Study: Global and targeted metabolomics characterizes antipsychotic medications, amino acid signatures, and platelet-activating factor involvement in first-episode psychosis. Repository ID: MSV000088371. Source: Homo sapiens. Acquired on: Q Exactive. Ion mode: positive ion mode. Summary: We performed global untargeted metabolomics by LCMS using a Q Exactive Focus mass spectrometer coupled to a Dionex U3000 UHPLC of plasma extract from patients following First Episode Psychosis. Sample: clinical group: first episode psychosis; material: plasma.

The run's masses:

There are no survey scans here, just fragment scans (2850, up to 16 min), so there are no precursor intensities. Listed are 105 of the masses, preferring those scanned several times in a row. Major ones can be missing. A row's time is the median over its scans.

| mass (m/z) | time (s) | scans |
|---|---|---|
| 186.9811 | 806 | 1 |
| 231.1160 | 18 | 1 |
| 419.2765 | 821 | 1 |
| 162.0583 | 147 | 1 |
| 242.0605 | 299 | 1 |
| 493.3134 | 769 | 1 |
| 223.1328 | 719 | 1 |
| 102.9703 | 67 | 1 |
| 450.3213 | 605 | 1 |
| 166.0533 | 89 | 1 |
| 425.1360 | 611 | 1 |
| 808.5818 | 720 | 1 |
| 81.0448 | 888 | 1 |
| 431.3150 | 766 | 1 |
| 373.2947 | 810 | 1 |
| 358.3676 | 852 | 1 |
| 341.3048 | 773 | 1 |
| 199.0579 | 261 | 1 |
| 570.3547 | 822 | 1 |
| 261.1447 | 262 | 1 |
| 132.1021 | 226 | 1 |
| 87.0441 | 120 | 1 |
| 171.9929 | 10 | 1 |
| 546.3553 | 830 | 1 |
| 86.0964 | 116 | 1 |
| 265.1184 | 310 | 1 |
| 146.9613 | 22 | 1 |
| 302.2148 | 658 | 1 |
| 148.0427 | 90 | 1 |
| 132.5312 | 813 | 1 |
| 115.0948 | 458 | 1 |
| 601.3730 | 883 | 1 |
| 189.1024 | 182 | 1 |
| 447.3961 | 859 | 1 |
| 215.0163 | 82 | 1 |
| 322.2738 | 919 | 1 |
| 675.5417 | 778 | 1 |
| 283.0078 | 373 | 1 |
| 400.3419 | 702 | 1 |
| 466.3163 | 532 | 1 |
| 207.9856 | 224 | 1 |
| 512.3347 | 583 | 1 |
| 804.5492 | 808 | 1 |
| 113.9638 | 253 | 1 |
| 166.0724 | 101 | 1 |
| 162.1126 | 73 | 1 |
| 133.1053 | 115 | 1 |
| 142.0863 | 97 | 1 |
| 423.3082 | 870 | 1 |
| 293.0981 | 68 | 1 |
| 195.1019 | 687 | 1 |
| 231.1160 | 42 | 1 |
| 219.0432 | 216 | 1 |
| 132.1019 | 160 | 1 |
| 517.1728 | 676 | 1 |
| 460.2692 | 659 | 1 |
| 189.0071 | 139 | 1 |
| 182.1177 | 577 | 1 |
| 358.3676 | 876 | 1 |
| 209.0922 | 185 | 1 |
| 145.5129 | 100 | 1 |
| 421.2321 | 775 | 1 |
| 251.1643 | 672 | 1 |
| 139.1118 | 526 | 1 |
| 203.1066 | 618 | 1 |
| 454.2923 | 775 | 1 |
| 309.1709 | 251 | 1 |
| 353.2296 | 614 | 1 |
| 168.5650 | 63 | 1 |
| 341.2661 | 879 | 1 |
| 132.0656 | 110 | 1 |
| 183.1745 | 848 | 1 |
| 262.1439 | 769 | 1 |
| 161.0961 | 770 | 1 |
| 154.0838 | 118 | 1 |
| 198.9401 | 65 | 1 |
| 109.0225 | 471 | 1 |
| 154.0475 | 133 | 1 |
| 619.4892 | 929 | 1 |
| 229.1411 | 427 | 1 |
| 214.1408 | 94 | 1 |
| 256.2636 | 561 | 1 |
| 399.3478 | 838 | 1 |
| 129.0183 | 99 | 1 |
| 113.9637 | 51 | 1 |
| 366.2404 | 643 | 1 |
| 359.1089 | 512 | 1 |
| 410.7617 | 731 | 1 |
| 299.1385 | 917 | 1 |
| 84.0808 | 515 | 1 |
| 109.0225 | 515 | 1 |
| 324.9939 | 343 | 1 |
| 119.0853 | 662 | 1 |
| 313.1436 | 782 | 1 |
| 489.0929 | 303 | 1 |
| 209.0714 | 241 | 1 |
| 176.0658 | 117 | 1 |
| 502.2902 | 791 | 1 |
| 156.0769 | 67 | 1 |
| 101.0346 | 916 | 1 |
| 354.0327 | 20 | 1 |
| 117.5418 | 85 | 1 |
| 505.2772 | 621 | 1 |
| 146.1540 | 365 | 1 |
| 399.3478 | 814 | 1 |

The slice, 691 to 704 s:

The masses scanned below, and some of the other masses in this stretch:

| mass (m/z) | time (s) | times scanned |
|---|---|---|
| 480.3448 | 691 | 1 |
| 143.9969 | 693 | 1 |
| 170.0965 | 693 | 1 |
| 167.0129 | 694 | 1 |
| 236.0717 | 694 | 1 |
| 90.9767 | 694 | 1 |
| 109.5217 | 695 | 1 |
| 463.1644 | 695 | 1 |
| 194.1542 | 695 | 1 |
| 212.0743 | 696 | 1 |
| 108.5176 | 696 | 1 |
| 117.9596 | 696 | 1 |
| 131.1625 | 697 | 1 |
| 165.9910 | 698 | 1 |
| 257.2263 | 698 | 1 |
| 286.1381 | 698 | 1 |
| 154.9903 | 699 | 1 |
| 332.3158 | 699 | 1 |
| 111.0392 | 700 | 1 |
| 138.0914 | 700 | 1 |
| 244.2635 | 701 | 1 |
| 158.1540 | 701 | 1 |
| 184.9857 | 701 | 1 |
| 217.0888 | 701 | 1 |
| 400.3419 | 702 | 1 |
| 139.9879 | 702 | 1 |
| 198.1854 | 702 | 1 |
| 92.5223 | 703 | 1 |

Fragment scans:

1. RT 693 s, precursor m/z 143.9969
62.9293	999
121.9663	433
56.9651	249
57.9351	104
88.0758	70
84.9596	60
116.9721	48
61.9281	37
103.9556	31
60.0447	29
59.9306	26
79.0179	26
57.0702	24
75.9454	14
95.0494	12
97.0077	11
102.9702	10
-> Reads as inorganic or metal-containing ion.

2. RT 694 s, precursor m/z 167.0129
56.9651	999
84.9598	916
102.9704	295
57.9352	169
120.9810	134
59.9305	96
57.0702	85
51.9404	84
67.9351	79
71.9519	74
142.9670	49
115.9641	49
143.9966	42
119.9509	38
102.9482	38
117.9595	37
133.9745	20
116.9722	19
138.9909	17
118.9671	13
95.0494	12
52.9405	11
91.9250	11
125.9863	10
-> Reads as inorganic or metal-containing ion.

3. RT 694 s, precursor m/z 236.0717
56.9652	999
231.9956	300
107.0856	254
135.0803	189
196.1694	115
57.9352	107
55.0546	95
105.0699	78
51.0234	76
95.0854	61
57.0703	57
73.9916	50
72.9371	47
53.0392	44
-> Likely calcium adduct ion: CaC12H15NNa+.

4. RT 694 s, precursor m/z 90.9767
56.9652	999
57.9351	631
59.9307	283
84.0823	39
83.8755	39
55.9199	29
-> Reads as salt cluster ion.

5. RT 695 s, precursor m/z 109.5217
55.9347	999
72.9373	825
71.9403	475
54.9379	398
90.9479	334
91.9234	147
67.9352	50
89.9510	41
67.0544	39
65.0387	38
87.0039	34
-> Reads as inorganic or metal-containing ion.

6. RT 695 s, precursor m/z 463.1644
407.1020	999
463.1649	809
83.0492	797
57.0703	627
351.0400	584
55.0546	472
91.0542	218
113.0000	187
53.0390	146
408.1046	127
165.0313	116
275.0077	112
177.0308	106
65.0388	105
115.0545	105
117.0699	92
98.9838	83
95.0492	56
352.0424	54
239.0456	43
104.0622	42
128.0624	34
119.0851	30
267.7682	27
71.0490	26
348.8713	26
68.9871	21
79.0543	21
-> Ion C20H33O8P2+, likely [M+H]+ of C20H32O8P2; structure open.
Assigned peaks: 463.1649 C20H33O8P2+ precursor; 407.1020 C16H25O8P2+ (loss of C4H8); 351.0400 C12H17O8P2+; 275.0077 C6H13O8P2+; 239.0456 C4H17O7P2+; 177.0308 C6H10O4P+; 165.0313 C5H10O4P+; 117.0699 C9H9+; 115.0545 C9H7+; 113.0000 CH6O4P+; 98.9838 H4O4P+; 95.0492 C6H7O+; 91.0542 C7H7+; 83.0492 C5H7O+; 65.0388 C5H5+; 57.0703 C4H9+; 55.0546 C4H7+; 53.0390 C4H5+
Chance of each structure for C20H32O8P2 [M+H]+: 19% COP1(=O)OCC2(CO1)COP(=O)(Oc1ccc(C(C)(C)C)cc1C(C)(C)C)OC2 (in silico); 81% none of these

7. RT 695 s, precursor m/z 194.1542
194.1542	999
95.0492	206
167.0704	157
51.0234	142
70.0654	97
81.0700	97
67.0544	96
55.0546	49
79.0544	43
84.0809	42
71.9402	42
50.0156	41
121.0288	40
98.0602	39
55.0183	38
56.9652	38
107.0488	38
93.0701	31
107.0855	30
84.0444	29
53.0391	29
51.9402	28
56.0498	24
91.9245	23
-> Ion formula probably C12H20NO+.
Assigned peaks: 194.1542 C12H20NO+ precursor; 107.0855 C8H11+ (loss of C4H9NO); 107.0488 C7H7O+ (loss of C5H13N); 98.0602 C5H8NO+ (loss of C7H12); 95.0492 C6H7O+ (loss of C6H13N); 93.0701 C7H9+; 84.0809 C5H10N+; 84.0444 C4H6NO+; 81.0700 C6H9+; 79.0544 C6H7+; 70.0654 C4H8N+; 67.0544 C5H7+; 56.0498 C3H6N+; 55.0546 C4H7+; 55.0183 C3H3O+; 53.0391 C4H5+; 51.0234 C4H3+; 50.0156 C4H2+•
Chance of each structure for C12H19NO [M+H]+: 21% 1-azatricyclo[7.3.1.05,13]tridecan-2-one, O=C1CCC2CCCC3CCCN1C32; 79% none of these

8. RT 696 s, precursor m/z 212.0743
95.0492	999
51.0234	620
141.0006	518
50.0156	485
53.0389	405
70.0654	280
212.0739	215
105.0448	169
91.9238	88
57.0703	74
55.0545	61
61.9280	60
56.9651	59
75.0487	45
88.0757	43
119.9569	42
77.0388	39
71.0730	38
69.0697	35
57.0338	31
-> Ion formula probably C10H14NO2S+.
Assigned peaks: 212.0739 C10H14NO2S+ precursor; 141.0006 C6H5O2S+ (loss of C4H9N); 95.0492 C6H7O+; 88.0757 C4H10NO+; 70.0654 C4H8N+; 57.0703 C4H9+; 55.0545 C4H7+; 53.0389 C4H5+; 51.0234 C4H3+; 50.0156 C4H2+•
Chance of each structure for C10H13NO2S [M+H]+: 44% 1-(benzenesulfonyl)pyrrolidine, O=S(=O)(c1ccccc1)N1CCCC1; 56% none of these

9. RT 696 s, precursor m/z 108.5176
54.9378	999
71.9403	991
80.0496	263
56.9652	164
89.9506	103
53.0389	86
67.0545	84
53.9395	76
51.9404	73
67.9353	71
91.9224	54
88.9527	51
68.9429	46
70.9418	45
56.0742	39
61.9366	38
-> Reads as inorganic or metal-containing ion.

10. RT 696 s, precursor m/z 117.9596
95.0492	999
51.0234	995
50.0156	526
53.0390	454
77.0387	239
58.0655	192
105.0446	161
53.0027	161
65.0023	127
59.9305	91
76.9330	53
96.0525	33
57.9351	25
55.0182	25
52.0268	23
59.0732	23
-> No annotation.

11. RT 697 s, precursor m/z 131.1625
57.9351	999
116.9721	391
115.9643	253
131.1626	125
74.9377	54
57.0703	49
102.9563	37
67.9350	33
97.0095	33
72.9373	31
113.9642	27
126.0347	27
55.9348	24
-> Reads as inorganic or metal-containing ion.

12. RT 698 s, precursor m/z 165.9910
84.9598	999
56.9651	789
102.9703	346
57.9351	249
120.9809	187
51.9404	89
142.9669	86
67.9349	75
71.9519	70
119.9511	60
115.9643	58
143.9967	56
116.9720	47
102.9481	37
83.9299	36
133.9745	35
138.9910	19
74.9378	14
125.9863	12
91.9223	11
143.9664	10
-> Reads as inorganic or metal-containing ion.

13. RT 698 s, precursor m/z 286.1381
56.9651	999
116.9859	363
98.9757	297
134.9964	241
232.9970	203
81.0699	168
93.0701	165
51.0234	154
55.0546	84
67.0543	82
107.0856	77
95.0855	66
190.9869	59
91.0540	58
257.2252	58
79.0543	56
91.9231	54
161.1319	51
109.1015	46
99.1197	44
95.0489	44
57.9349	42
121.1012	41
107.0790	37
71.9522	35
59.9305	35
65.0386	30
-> Fragments with one fitting formula: 107.0856 C8H11+, 95.0855 C7H11+, 93.0701 C7H9+, 91.0540 C7H7+, 81.0699 C6H9+, 79.0543 C6H7+, 67.0543 C5H7+, 55.0546 C4H7+, 51.0234 C4H3+.

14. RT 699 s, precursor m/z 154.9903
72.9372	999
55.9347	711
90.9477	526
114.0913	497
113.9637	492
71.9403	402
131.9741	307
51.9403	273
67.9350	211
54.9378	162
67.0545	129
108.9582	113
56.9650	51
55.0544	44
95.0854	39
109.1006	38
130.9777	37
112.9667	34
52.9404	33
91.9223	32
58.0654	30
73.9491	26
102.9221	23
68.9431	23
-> Reads as inorganic or metal-containing ion.

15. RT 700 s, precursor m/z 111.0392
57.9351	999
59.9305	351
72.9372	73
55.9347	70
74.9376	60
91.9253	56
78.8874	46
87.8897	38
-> Reads as inorganic or metal-containing ion.

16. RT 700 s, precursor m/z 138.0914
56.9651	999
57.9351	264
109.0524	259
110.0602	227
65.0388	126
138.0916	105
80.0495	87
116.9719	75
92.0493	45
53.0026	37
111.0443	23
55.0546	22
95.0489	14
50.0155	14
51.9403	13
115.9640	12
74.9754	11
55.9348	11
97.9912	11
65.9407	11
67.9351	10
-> Ion formula C8H12NO+; adduct and structure open. Much of the strong signal is not assigned to this ion.

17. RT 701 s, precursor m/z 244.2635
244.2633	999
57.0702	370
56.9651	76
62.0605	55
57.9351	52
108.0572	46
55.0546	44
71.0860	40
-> Ion C15H34NO+, likely [M+H]+ of C15H33NO; structure open.
Assigned peaks: 244.2633 C15H34NO+ precursor; 71.0860 C5H11+; 62.0605 C2H8NO+; 57.0702 C4H9+; 55.0546 C4H7+
Chance of each structure for C15H33NO [M+H]+: 16% 2-tridecoxyethanamine, CCCCCCCCCCCCCOCCN; 11% laurixamine, CCCCCCCCCCCCOCCCN; 6% tetradecoxymethanamine, CCCCCCCCCCCCCCOCN; 5% 2-(tridecan-2-ylamino)ethanol, CCCCCCCCCCCC(C)NCCO; 62% none of these

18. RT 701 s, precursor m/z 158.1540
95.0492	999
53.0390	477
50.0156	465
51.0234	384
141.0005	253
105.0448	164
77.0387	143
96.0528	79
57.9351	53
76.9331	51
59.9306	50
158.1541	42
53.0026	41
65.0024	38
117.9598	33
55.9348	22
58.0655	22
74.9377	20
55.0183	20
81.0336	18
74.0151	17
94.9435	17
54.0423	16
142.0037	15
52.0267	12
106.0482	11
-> Unknown.

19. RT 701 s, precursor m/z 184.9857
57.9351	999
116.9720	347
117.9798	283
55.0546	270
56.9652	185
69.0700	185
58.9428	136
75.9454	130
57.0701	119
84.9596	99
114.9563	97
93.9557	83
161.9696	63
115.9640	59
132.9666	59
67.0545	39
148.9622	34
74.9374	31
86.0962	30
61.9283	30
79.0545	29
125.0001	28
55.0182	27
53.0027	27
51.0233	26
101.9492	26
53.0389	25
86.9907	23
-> Reads as inorganic or metal-containing ion.

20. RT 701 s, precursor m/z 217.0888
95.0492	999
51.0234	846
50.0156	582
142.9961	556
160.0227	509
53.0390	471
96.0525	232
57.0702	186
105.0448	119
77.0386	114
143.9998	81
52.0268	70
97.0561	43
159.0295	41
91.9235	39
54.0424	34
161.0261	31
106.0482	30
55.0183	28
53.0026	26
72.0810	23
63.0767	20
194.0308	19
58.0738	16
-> Candidate ion formulas, none certain: C10H17O3S+, score 0.50. Under C10H17O3S+: assigned ions: 95.0492 C6H7O+, 77.0386 C6H5+, 57.0702 C4H9+, 53.0390 C4H5+, 51.0234 C4H3+.

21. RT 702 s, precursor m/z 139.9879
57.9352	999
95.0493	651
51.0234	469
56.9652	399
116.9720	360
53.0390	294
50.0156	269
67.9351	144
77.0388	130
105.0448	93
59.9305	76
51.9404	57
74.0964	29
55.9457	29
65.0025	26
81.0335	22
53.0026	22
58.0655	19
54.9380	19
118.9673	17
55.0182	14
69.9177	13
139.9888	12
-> Not annotated.

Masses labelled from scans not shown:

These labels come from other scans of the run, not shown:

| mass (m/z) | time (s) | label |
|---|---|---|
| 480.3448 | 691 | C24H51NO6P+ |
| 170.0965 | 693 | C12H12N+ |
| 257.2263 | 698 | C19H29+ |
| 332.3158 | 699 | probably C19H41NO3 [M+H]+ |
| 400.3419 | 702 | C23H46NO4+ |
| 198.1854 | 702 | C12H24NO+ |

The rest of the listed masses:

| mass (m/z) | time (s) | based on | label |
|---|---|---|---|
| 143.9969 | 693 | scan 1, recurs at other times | probably an inorganic or metal-containing ion (perhaps background, or a peak's tail) |
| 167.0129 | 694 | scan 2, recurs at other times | probably an inorganic or metal-containing ion (perhaps background, or a peak's tail) |
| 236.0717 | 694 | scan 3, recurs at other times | probably a calcium adduct ion (perhaps background, or a peak's tail) |
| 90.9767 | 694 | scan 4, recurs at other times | probably a salt cluster ion (perhaps background, or a peak's tail) |
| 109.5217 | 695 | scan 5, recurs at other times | probably an inorganic or metal-containing ion (perhaps background, or a peak's tail) |
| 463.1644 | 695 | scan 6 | probably C20H32O8P2 [M+H]+ |
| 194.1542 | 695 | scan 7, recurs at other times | tentatively C12H20NO+ (perhaps background, or a peak's tail) |
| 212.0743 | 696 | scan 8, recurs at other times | tentatively C10H14NO2S+ (perhaps background, or a peak's tail) |
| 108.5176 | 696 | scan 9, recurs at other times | probably an inorganic or metal-containing ion (perhaps background, or a peak's tail) |
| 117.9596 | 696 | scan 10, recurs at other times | unknown (perhaps background, or a peak's tail) |
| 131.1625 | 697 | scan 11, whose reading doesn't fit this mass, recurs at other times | unknown (perhaps background, or a peak's tail) |
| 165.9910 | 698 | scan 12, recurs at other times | probably an inorganic or metal-containing ion (perhaps background, or a peak's tail) |
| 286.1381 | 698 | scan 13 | unknown |
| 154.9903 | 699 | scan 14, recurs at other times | probably an inorganic or metal-containing ion (perhaps background, or a peak's tail) |
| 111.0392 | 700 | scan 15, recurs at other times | probably an inorganic or metal-containing ion (perhaps background, or a peak's tail) |
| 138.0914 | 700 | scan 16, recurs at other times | probably C8H12NO+ (the spectrum may be mixed) (perhaps background, or a peak's tail) |
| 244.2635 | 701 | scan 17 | probably C15H33NO [M+H]+ |
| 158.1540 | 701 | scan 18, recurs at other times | unknown (perhaps background, or a peak's tail) |
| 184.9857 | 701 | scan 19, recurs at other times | probably an inorganic or metal-containing ion (perhaps background, or a peak's tail) |
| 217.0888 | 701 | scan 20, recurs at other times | unknown (perhaps background, or a peak's tail) |
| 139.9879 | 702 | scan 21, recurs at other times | unknown (perhaps background, or a peak's tail) |
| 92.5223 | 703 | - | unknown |